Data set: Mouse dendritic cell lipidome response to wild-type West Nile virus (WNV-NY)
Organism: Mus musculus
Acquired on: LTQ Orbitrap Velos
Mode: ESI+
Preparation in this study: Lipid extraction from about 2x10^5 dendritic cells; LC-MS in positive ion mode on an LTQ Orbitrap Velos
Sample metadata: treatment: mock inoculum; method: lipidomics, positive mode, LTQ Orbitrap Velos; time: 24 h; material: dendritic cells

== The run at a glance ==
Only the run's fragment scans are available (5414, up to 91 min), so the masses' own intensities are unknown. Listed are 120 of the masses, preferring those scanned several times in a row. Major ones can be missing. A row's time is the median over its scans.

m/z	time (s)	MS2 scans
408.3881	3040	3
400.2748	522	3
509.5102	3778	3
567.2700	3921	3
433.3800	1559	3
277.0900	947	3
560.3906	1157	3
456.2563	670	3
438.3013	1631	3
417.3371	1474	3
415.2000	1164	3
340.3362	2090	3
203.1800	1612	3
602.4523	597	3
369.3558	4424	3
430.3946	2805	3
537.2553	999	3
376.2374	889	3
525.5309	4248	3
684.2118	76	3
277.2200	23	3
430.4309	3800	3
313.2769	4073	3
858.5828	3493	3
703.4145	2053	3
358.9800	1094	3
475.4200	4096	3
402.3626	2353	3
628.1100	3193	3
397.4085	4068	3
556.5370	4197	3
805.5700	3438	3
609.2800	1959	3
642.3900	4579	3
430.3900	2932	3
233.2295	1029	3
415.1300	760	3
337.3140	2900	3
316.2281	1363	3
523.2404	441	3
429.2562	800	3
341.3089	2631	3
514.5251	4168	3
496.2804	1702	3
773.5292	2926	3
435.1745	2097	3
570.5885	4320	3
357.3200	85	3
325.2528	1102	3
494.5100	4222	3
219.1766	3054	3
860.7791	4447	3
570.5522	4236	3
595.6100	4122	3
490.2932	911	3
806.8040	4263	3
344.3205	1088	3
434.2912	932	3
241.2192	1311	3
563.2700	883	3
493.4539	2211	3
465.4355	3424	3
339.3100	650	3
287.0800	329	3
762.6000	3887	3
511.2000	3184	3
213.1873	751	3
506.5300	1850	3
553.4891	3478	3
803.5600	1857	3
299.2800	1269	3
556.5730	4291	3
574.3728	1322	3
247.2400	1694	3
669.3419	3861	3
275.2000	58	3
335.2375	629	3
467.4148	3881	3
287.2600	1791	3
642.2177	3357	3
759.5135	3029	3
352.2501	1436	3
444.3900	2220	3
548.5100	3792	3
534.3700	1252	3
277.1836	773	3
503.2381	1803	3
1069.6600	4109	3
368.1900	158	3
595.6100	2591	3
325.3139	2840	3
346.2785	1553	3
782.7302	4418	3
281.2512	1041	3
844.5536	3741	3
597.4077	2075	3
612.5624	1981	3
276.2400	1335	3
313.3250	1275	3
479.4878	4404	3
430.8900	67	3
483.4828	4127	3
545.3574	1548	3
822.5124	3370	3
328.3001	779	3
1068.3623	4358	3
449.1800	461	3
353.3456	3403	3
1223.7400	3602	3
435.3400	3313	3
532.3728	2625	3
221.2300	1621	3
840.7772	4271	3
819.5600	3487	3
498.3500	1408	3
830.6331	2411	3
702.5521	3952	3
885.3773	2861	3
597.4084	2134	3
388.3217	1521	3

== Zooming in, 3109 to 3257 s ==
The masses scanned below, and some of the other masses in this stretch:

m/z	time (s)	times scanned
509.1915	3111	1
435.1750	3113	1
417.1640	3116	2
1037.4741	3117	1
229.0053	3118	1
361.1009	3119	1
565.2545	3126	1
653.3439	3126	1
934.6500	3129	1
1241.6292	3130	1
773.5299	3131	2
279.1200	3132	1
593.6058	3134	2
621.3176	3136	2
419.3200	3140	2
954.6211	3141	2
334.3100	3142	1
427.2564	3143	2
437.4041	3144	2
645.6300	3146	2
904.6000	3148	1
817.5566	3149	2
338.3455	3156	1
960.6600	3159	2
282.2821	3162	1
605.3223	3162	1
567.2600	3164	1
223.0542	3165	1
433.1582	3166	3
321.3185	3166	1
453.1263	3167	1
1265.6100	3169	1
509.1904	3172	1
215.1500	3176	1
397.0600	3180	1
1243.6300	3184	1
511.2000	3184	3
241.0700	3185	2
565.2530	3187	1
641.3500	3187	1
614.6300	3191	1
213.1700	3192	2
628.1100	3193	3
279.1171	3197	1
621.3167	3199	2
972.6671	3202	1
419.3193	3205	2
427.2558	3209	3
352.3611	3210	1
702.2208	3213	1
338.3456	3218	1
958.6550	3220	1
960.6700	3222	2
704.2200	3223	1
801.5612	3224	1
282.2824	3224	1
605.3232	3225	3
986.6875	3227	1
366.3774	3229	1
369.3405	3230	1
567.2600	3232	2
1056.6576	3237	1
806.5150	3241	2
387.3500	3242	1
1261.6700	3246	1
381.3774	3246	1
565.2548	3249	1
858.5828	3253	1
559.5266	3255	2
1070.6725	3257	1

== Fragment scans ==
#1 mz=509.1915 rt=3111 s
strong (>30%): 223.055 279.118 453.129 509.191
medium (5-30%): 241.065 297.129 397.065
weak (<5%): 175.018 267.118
Likely metal adduct ion. Estimated probability 0.66.

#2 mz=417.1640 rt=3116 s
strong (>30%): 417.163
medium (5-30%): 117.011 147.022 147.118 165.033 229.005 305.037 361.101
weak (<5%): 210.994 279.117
Tentatively CC(C)(C)c1ccc(OP2OCC3(COP(O)OC3)CO2)c(C(C)(C)C)c1 or a related isomer (C19H30O6P2, [M+H]+). Estimated probability 0.52.
Annotated peaks:
  m/z 147.022 C5H8O3P+
  m/z 147.118 C11H15+
  m/z 210.994 C5H9O5P2+
  m/z 229.005 C5H11O6P2+
  m/z 279.117 C15H20O3P+
  m/z 305.037 C11H15O6P2+
  m/z 361.101 C15H23O6P2+ (C4H8 lost)
  m/z 417.163 C19H31O6P2+ (precursor)
Structure candidates for C19H30O6P2 [M+H]+, most likely first:
  CC(C)(C)c1ccc(OP2OCC3(COP(O)OC3)CO2)c(C(C)(C)C)c1 (0.35)
  CC(C)(C)c1cccc(C(C)(C)C)c1OP1OCC2(COP(O)OC2)CO1 (in silico) (0.03)
  none of these (0.62)

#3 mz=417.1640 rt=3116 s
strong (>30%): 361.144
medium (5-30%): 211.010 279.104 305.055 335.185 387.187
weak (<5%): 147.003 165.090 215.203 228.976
Composition C19H31O6P2+; not identified further. This scan alone may not settle the call. Some main peaks are unassigned, so the spectrum may be mixed.

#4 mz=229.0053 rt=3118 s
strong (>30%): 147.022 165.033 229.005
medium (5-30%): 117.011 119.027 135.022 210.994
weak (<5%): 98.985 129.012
Ion formula probably C5H11O6P2+. Estimated probability 0.58.
Annotated peaks:
  m/z 135.022 C4H8O3P+ (CH3O3P lost)
  m/z 147.022 C5H8O3P+ (H3O3P lost)
  m/z 210.994 C5H9O5P2+ (H2O lost)
  m/z 229.005 C5H11O6P2+ (precursor)
Structure candidates for C5H10O6P2 [M+H]+, most likely first:
  OP1OCC2(CO1)COP(O)OC2 (0.20)
  OP(O)OCC12COP(OC1)OC2 (0.09)
  O=P(O)(O)CC12COP(OC1)OC2 (0.03)
  none of these (0.68)

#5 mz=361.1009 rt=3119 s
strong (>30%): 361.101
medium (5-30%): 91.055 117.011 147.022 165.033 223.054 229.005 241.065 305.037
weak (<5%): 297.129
Probably not a sample metabolite as such: calcium adduct ion, CaC17H21O6+. Estimated probability 0.58.

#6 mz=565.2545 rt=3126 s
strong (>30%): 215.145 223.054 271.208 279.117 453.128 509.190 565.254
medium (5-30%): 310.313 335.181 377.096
Ion formula probably C29H43O7P2+. Estimated probability 0.58.
Annotated peaks:
  m/z 215.145 C15H19O+
  m/z 223.054 C11H12O3P+
  m/z 271.208 C19H27O+
  m/z 279.117 C15H20O3P+
  m/z 335.181 C19H28O3P+
  m/z 377.096 C15H23O7P2+
  m/z 453.128 C21H27O7P2+
  m/z 509.190 C25H35O7P2+ (C4H8 lost)
  m/z 565.254 C29H43O7P2+ (precursor)

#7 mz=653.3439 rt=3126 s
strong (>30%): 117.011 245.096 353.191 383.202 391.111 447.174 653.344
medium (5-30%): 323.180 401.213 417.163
Ion formula probably C34H55O8P2+. Estimated probability 0.57.
Annotated peaks:
  m/z 245.096 C11H18O4P+
  m/z 323.180 C18H28O3P+
  m/z 353.191 C19H30O4P+
  m/z 383.202 C20H32O5P+
  m/z 391.111 C16H25O7P2+
  m/z 417.163 C19H31O6P2+
  m/z 447.174 C20H33O7P2+
  m/z 653.344 C34H55O8P2+ (precursor)

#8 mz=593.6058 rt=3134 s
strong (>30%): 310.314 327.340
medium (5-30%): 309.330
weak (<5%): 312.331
Likely CCCCCCCCCCCCCCCCCC(=O)NCCNC(=O)CCCCCCCCCCCCCCCCC or a close isomer (C38H76N2O2, [M+H]+). Estimated probability 0.75. Class: Fatty Acyls.
Annotated peaks:
  m/z 309.330 C20H41N2+
  m/z 310.314 C20H40NO+
  m/z 327.340 C20H43N2O+

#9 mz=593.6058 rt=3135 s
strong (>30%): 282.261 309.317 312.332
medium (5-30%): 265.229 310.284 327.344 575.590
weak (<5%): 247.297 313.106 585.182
Composition C38H77N2O2+; not identified further. This scan alone may not settle the call. Some main peaks are unassigned, so the spectrum may be mixed.

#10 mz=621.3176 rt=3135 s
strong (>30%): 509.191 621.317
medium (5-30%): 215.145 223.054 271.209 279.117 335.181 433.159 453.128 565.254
Likely formula C33H50O7P2 ([M+H]+, ion C33H51O7P2+). Estimated probability 0.96.
Annotated peaks:
  m/z 215.145 C15H19O+
  m/z 223.054 C11H12O3P+
  m/z 271.209 C19H27O+
  m/z 279.117 C15H20O3P+
  m/z 335.181 C19H28O3P+
  m/z 433.159 C19H31O7P2+
  m/z 453.128 C21H27O7P2+
  m/z 509.191 C25H35O7P2+
  m/z 565.254 C29H43O7P2+ (C4H8 lost)
  m/z 621.317 C33H51O7P2+ (precursor)

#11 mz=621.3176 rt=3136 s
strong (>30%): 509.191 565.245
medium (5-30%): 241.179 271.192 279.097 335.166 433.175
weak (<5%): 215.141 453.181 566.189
Composition C33H51O7P2+; not identified further. This scan alone may not settle the call.

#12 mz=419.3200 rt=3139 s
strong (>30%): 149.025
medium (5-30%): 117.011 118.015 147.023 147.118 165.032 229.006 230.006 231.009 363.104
Likely formula C26H42O4 ([M+H]+, ion C26H43O4+). Estimated probability 0.71. Class: Benzene and substituted derivatives. This scan alone may not settle the call.
Annotated peaks:
  m/z 147.118 C11H15+
  m/z 149.025 C8H5O3+

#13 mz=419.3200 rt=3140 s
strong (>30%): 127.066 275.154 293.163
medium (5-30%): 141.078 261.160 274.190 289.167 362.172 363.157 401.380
Composition C26H43O4+; not identified further. This scan alone may not settle the call. Some main peaks are unassigned, so the spectrum may be mixed.

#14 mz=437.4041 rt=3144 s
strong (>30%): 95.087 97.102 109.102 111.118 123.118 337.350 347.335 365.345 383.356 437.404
Ion formula probably C28H53O3+. Estimated probability 0.72.
Annotated peaks:
  m/z 95.087 C7H11+
  m/z 97.102 C7H13+
  m/z 109.102 C8H13+
  m/z 111.118 C8H15+
  m/z 123.118 C9H15+
  m/z 337.350 C23H45O+
  m/z 347.335 C24H43O+ (C4H10O2 lost)
  m/z 365.345 C24H45O2+ (C4H8O lost)
  m/z 383.356 C24H47O3+ (C4H6 lost)
  m/z 437.404 C28H53O3+ (precursor)

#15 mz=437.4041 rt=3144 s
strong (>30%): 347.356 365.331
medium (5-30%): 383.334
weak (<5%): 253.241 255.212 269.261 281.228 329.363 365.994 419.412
Ion formula probably C28H53O3+. This scan alone may not settle the call. Some main peaks are unassigned, so the spectrum may be mixed.

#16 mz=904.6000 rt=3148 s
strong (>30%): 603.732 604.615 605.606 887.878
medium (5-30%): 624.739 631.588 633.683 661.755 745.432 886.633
Ion formula probably C47H87NO13P+.

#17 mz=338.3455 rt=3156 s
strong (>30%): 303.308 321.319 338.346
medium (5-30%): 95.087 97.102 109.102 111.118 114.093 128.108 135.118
Likely formula C22H43NO ([M+H]+, ion C22H44NO+). Estimated probability 0.97.
Annotated peaks:
  m/z 95.087 C7H11+
  m/z 97.102 C7H13+
  m/z 109.102 C8H13+
  m/z 111.118 C8H15+
  m/z 114.093 C6H12NO+
  m/z 128.108 C7H14NO+
  m/z 135.118 C10H15+
  m/z 303.308 C22H39+ (H2O + NH3 lost)
  m/z 321.319 C22H41O+ (NH3 lost)
  m/z 338.346 C22H44NO+ (precursor)

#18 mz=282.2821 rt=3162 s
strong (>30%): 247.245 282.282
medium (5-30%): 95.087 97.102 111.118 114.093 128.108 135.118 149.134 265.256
A weak lead: FA 18:1 amide, C18H35NO, [M+H]+. Estimated probability 0.53.
Annotated peaks:
  m/z 95.087 C7H11+
  m/z 97.102 C7H13+
  m/z 111.118 C8H15+
  m/z 114.093 C6H12NO+
  m/z 128.108 C7H14NO+
  m/z 135.118 C10H15+
  m/z 149.134 C11H17+
  m/z 247.245 C18H31+ (H2O + NH3 lost)
  m/z 265.256 C18H33O+ (NH3 lost)
  m/z 282.282 C18H36NO+ (precursor)

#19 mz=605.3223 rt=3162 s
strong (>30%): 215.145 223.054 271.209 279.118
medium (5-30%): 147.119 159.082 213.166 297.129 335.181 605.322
Likely Bis (2,4-di-tert-butylphenyl) pentaerythritol diphosphite, CC(C)(C)c1ccc(OP2OCC3(CO2)COP(Oc2ccc(C(C)(C)C)cc2C(C)(C)C)OC3)c(C(C)(C)C)c1 or a close isomer (C33H50O6P2, [M+H]+). Estimated probability 0.90. Class: Benzene and substituted derivatives.
Annotated peaks:
  m/z 147.119 C11H15+
  m/z 159.082 C11H11O+
  m/z 213.166 C16H21+
  m/z 215.145 C15H19O+
  m/z 223.054 C11H12O3P+
  m/z 271.209 C19H27O+
  m/z 279.118 C15H20O3P+
  m/z 335.181 C19H28O3P+
  m/z 605.322 C33H51O6P2+ (precursor)
Structure candidates for C33H50O6P2 [M+H]+, most likely first:
  Bis (2,4-di-tert-butylphenyl) pentaerythritol diphosphite, CC(C)(C)c1ccc(OP2OCC3(CO2)COP(Oc2ccc(C(C)(C)C)cc2C(C)(C)C)OC3)c(C(C)(C)C)c1 (0.41)
  none of these (0.59)

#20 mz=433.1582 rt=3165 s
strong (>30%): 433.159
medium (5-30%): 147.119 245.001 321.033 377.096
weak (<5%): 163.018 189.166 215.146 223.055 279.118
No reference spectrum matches. Tentative formulas, best first: C19H31O7P2+, score 0.36. Precursor loses C4H8 to 377.096. By mass alone: 147.119 C11H15+.

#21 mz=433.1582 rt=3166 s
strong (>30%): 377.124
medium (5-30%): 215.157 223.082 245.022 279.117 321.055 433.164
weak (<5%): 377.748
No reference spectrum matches. Tentative formulas, best first: C23H24F3N2OS+, score 0.09.

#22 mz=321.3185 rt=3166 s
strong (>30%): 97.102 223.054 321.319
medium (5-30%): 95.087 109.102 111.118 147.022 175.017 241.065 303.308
Ion formula probably C22H41O+. Estimated probability 0.74.
Annotated peaks:
  m/z 95.087 C7H11+
  m/z 97.102 C7H13+
  m/z 109.102 C8H13+
  m/z 111.118 C8H15+
  m/z 303.308 C22H39+ (H2O lost)
  m/z 321.319 C22H41O+ (precursor)

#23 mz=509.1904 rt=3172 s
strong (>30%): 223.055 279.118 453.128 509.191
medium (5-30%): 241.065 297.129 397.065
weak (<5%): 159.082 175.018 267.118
Likely metal adduct ion. Estimated probability 0.66.

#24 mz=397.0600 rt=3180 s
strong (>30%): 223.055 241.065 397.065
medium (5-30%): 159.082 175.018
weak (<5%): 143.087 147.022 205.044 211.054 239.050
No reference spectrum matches. Tentative formulas, best first: C18H15ClN2NaO5+, score 0.09.

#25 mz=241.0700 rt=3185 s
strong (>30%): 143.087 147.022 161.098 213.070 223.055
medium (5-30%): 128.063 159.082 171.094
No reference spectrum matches. No confident formula. By mass alone: 143.087 C11H11+.

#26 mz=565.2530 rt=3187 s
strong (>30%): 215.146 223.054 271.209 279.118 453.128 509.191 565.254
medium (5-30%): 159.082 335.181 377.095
Ion formula probably C29H43O7P2+. Estimated probability 0.58.
Annotated peaks:
  m/z 159.082 C11H11O+
  m/z 215.146 C15H19O+
  m/z 223.054 C11H12O3P+
  m/z 271.209 C19H27O+
  m/z 279.118 C15H20O3P+
  m/z 335.181 C19H28O3P+
  m/z 377.095 C15H23O7P2+
  m/z 453.128 C21H27O7P2+
  m/z 509.191 C25H35O7P2+ (C4H8 lost)
  m/z 565.254 C29H43O7P2+ (precursor)

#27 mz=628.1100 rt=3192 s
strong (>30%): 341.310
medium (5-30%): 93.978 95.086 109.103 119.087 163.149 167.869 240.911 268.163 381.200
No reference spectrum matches. No confident formula. By mass alone: 163.149 C12H19+, 119.087 C9H11+, 109.103 C8H13+, 95.086 C7H11+.

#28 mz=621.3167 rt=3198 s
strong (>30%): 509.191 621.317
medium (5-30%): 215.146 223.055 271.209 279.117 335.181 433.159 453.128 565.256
Likely formula C33H50O7P2 ([M+H]+, ion C33H51O7P2+). Estimated probability 0.96.
Annotated peaks:
  m/z 215.146 C15H19O+
  m/z 223.055 C11H12O3P+
  m/z 271.209 C19H27O+
  m/z 279.117 C15H20O3P+
  m/z 335.181 C19H28O3P+
  m/z 433.159 C19H31O7P2+
  m/z 453.128 C21H27O7P2+
  m/z 509.191 C25H35O7P2+
  m/z 565.256 C29H43O7P2+ (C4H8 lost)
  m/z 621.317 C33H51O7P2+ (precursor)

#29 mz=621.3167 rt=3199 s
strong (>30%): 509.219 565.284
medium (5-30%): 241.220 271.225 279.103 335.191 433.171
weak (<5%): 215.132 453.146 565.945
Composition C33H51O7P2+; not identified further. This scan alone may not settle the call.

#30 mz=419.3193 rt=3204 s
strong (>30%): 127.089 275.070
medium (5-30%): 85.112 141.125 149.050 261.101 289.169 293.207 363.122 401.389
Ion formula probably C26H43O4+. This scan alone may not settle the call. Some main peaks are unassigned, so the spectrum may be mixed.

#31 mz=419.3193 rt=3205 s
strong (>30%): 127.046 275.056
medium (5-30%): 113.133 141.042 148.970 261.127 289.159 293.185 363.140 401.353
Ion formula probably C26H43O4+. This scan alone may not settle the call. Some main peaks are unassigned, so the spectrum may be mixed.

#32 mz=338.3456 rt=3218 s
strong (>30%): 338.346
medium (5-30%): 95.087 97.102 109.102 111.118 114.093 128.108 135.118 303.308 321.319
Likely formula C22H43NO ([M+H]+, ion C22H44NO+). Estimated probability 0.97.
Annotated peaks:
  m/z 95.087 C7H11+
  m/z 97.102 C7H13+
  m/z 109.102 C8H13+
  m/z 111.118 C8H15+
  m/z 114.093 C6H12NO+
  m/z 128.108 C7H14NO+
  m/z 135.118 C10H15+
  m/z 303.308 C22H39+ (H2O + NH3 lost)
  m/z 321.319 C22H41O+ (NH3 lost)
  m/z 338.346 C22H44NO+ (precursor)

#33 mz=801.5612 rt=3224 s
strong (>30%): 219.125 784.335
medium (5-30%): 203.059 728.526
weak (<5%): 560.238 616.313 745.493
Ion formula probably C48H73N4O6+. Another ion of the same compound would help confirm this. Estimated probability 0.70.
Annotated peaks:
  m/z 203.059 C9H7N4O2+
  m/z 219.125 C10H19O5+

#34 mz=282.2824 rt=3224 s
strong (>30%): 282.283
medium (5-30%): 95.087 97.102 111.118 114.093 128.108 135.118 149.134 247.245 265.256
A weak lead: FA 18:1 amide, C18H35NO, [M+H]+. Estimated probability 0.50.
Annotated peaks:
  m/z 95.087 C7H11+
  m/z 97.102 C7H13+
  m/z 111.118 C8H15+
  m/z 114.093 C6H12NO+
  m/z 128.108 C7H14NO+
  m/z 135.118 C10H15+
  m/z 149.134 C11H17+
  m/z 247.245 C18H31+ (H2O + NH3 lost)
  m/z 265.256 C18H33O+ (NH3 lost)
  m/z 282.283 C18H36NO+ (precursor)

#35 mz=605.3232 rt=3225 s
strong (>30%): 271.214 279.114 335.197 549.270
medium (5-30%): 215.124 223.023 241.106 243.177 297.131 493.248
Composition C33H51O6P2+; not identified further. This scan alone may not settle the call.

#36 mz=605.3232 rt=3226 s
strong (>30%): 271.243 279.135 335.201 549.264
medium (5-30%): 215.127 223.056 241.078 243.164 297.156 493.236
Composition C33H51O6P2+; not identified further. This scan alone may not settle the call.

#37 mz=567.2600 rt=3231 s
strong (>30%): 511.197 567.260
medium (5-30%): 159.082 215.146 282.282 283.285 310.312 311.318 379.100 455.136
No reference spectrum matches. No confident formula. Precursor loses C4H8 to 511.197.

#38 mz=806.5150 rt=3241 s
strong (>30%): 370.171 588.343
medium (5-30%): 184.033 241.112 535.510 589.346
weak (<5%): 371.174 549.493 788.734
Ion formula probably C48H69N3NaO6+. This scan alone may not settle the call.

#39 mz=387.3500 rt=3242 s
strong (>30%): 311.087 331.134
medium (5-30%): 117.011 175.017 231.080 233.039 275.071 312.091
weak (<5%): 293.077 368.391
Ion formula probably C23H47O4+. Another ion of the same compound would help confirm this.

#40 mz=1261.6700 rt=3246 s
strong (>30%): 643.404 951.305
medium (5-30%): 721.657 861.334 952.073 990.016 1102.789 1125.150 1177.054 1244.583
Ion formula probably C62H101O26+.

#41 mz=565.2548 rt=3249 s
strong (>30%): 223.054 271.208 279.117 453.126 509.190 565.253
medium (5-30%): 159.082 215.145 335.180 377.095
Ion formula probably C29H43O7P2+. Estimated probability 0.58.
Annotated peaks:
  m/z 159.082 C11H11O+
  m/z 215.145 C15H19O+
  m/z 223.054 C11H12O3P+
  m/z 271.208 C19H27O+
  m/z 279.117 C15H20O3P+
  m/z 377.095 C15H23O7P2+
  m/z 453.126 C21H27O7P2+
  m/z 509.190 C25H35O7P2+ (C4H8 lost)
  m/z 565.253 C29H43O7P2+ (precursor)

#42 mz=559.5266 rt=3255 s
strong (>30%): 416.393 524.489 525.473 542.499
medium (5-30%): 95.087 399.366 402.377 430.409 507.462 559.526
Ion formula probably C36H67N2O2+. Estimated probability 0.81.
Annotated peaks:
  m/z 95.087 C7H11+
  m/z 399.366 C28H47O+
  m/z 402.377 C27H48NO+
  m/z 416.393 C28H50NO+
  m/z 430.409 C29H52NO+
  m/z 524.489 C36H62NO+ (H2O + NH3 lost)
  m/z 542.499 C36H64NO2+ (NH3 lost)
  m/z 559.526 C36H67N2O2+ (precursor)

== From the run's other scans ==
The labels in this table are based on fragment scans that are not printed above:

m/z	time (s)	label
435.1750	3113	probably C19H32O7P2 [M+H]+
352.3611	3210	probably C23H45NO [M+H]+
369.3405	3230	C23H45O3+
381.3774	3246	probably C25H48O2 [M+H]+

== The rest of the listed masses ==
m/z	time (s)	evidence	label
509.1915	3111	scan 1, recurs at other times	probably a metal adduct ion (perhaps background, or a peak's tail)
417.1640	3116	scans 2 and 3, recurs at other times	tentatively CC(C)(C)c1ccc(OP2OCC3(COP(O)OC3)CO2)c(C(C)(C)C)c1 or an isomer, C19H30O6P2 [M+H]+, usually a lab contaminant (perhaps background, or a peak's tail)
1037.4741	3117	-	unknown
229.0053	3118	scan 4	tentatively C5H11O6P2+
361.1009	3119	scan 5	probably a calcium adduct ion
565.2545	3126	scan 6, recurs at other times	tentatively C29H43O7P2+ (perhaps background, or a peak's tail)
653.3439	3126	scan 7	tentatively C34H55O8P2+
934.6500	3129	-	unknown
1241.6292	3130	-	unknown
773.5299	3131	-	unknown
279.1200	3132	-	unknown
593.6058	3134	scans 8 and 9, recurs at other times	likely CCCCCCCCCCCCCCCCCC(=O)NCCNC(=O)CCCCCCCCCCCCCCCCC or an isomer, C38H76N2O2 [M+H]+, usually a lab contaminant (perhaps background, or a peak's tail)
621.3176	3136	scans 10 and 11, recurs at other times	probably C33H50O7P2 [M+H]+ (perhaps background, or a peak's tail)
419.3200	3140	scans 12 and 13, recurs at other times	probably C26H42O4 [M+H]+ (perhaps background, or a peak's tail)
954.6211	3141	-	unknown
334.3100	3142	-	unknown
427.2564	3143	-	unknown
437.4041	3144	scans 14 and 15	tentatively C28H53O3+
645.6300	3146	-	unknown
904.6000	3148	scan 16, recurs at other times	tentatively C47H87NO13P+ (perhaps background, or a peak's tail)
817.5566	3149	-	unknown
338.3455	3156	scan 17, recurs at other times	probably C22H43NO [M+H]+ (perhaps background, or a peak's tail)
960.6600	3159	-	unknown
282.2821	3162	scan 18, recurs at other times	tentatively FA 18:1 amide, C18H35NO [M+H]+, usually a lab contaminant (perhaps background, or a peak's tail)
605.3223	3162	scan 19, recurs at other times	likely Bis (2,4-di-tert-butylphenyl) pentaerythritol diphosphite or an isomer, C33H50O6P2 [M+H]+, usually a lab contaminant (perhaps background, or a peak's tail)
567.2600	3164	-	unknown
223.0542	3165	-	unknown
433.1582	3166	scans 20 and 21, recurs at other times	unknown (perhaps background, or a peak's tail)
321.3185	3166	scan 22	tentatively C22H41O+
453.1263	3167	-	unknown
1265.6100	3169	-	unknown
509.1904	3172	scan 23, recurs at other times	probably a metal adduct ion (perhaps background, or a peak's tail)
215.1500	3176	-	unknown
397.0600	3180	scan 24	unknown
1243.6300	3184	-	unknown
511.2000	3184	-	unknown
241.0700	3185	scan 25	unknown
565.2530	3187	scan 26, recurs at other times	tentatively C29H43O7P2+ (perhaps background, or a peak's tail)
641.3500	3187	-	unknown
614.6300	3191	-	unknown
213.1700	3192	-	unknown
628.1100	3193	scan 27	unknown
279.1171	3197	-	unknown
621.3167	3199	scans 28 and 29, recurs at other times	probably C33H50O7P2 [M+H]+ (perhaps background, or a peak's tail)
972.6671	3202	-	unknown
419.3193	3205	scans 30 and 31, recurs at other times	tentatively C26H43O4+ (the spectrum may be mixed) (perhaps background, or a peak's tail)
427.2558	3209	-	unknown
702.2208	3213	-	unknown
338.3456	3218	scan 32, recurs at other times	probably C22H43NO [M+H]+ (perhaps background, or a peak's tail)
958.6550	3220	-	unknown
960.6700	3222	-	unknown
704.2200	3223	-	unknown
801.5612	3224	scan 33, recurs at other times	tentatively C48H73N4O6+ (perhaps background, or a peak's tail)
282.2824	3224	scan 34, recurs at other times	tentatively FA 18:1 amide, C18H35NO [M+H]+, usually a lab contaminant (perhaps background, or a peak's tail)
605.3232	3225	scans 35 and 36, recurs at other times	probably C33H51O6P2+ (perhaps background, or a peak's tail)
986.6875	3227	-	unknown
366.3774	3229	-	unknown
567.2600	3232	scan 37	unknown
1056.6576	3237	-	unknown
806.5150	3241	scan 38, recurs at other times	tentatively C48H69N3NaO6+ (perhaps background, or a peak's tail)
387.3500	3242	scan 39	tentatively C23H47O4+
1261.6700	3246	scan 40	tentatively C62H101O26+
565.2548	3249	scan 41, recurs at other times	tentatively C29H43O7P2+ (perhaps background, or a peak's tail)
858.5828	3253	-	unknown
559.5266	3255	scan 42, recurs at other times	tentatively C36H67N2O2+ (perhaps background, or a peak's tail)
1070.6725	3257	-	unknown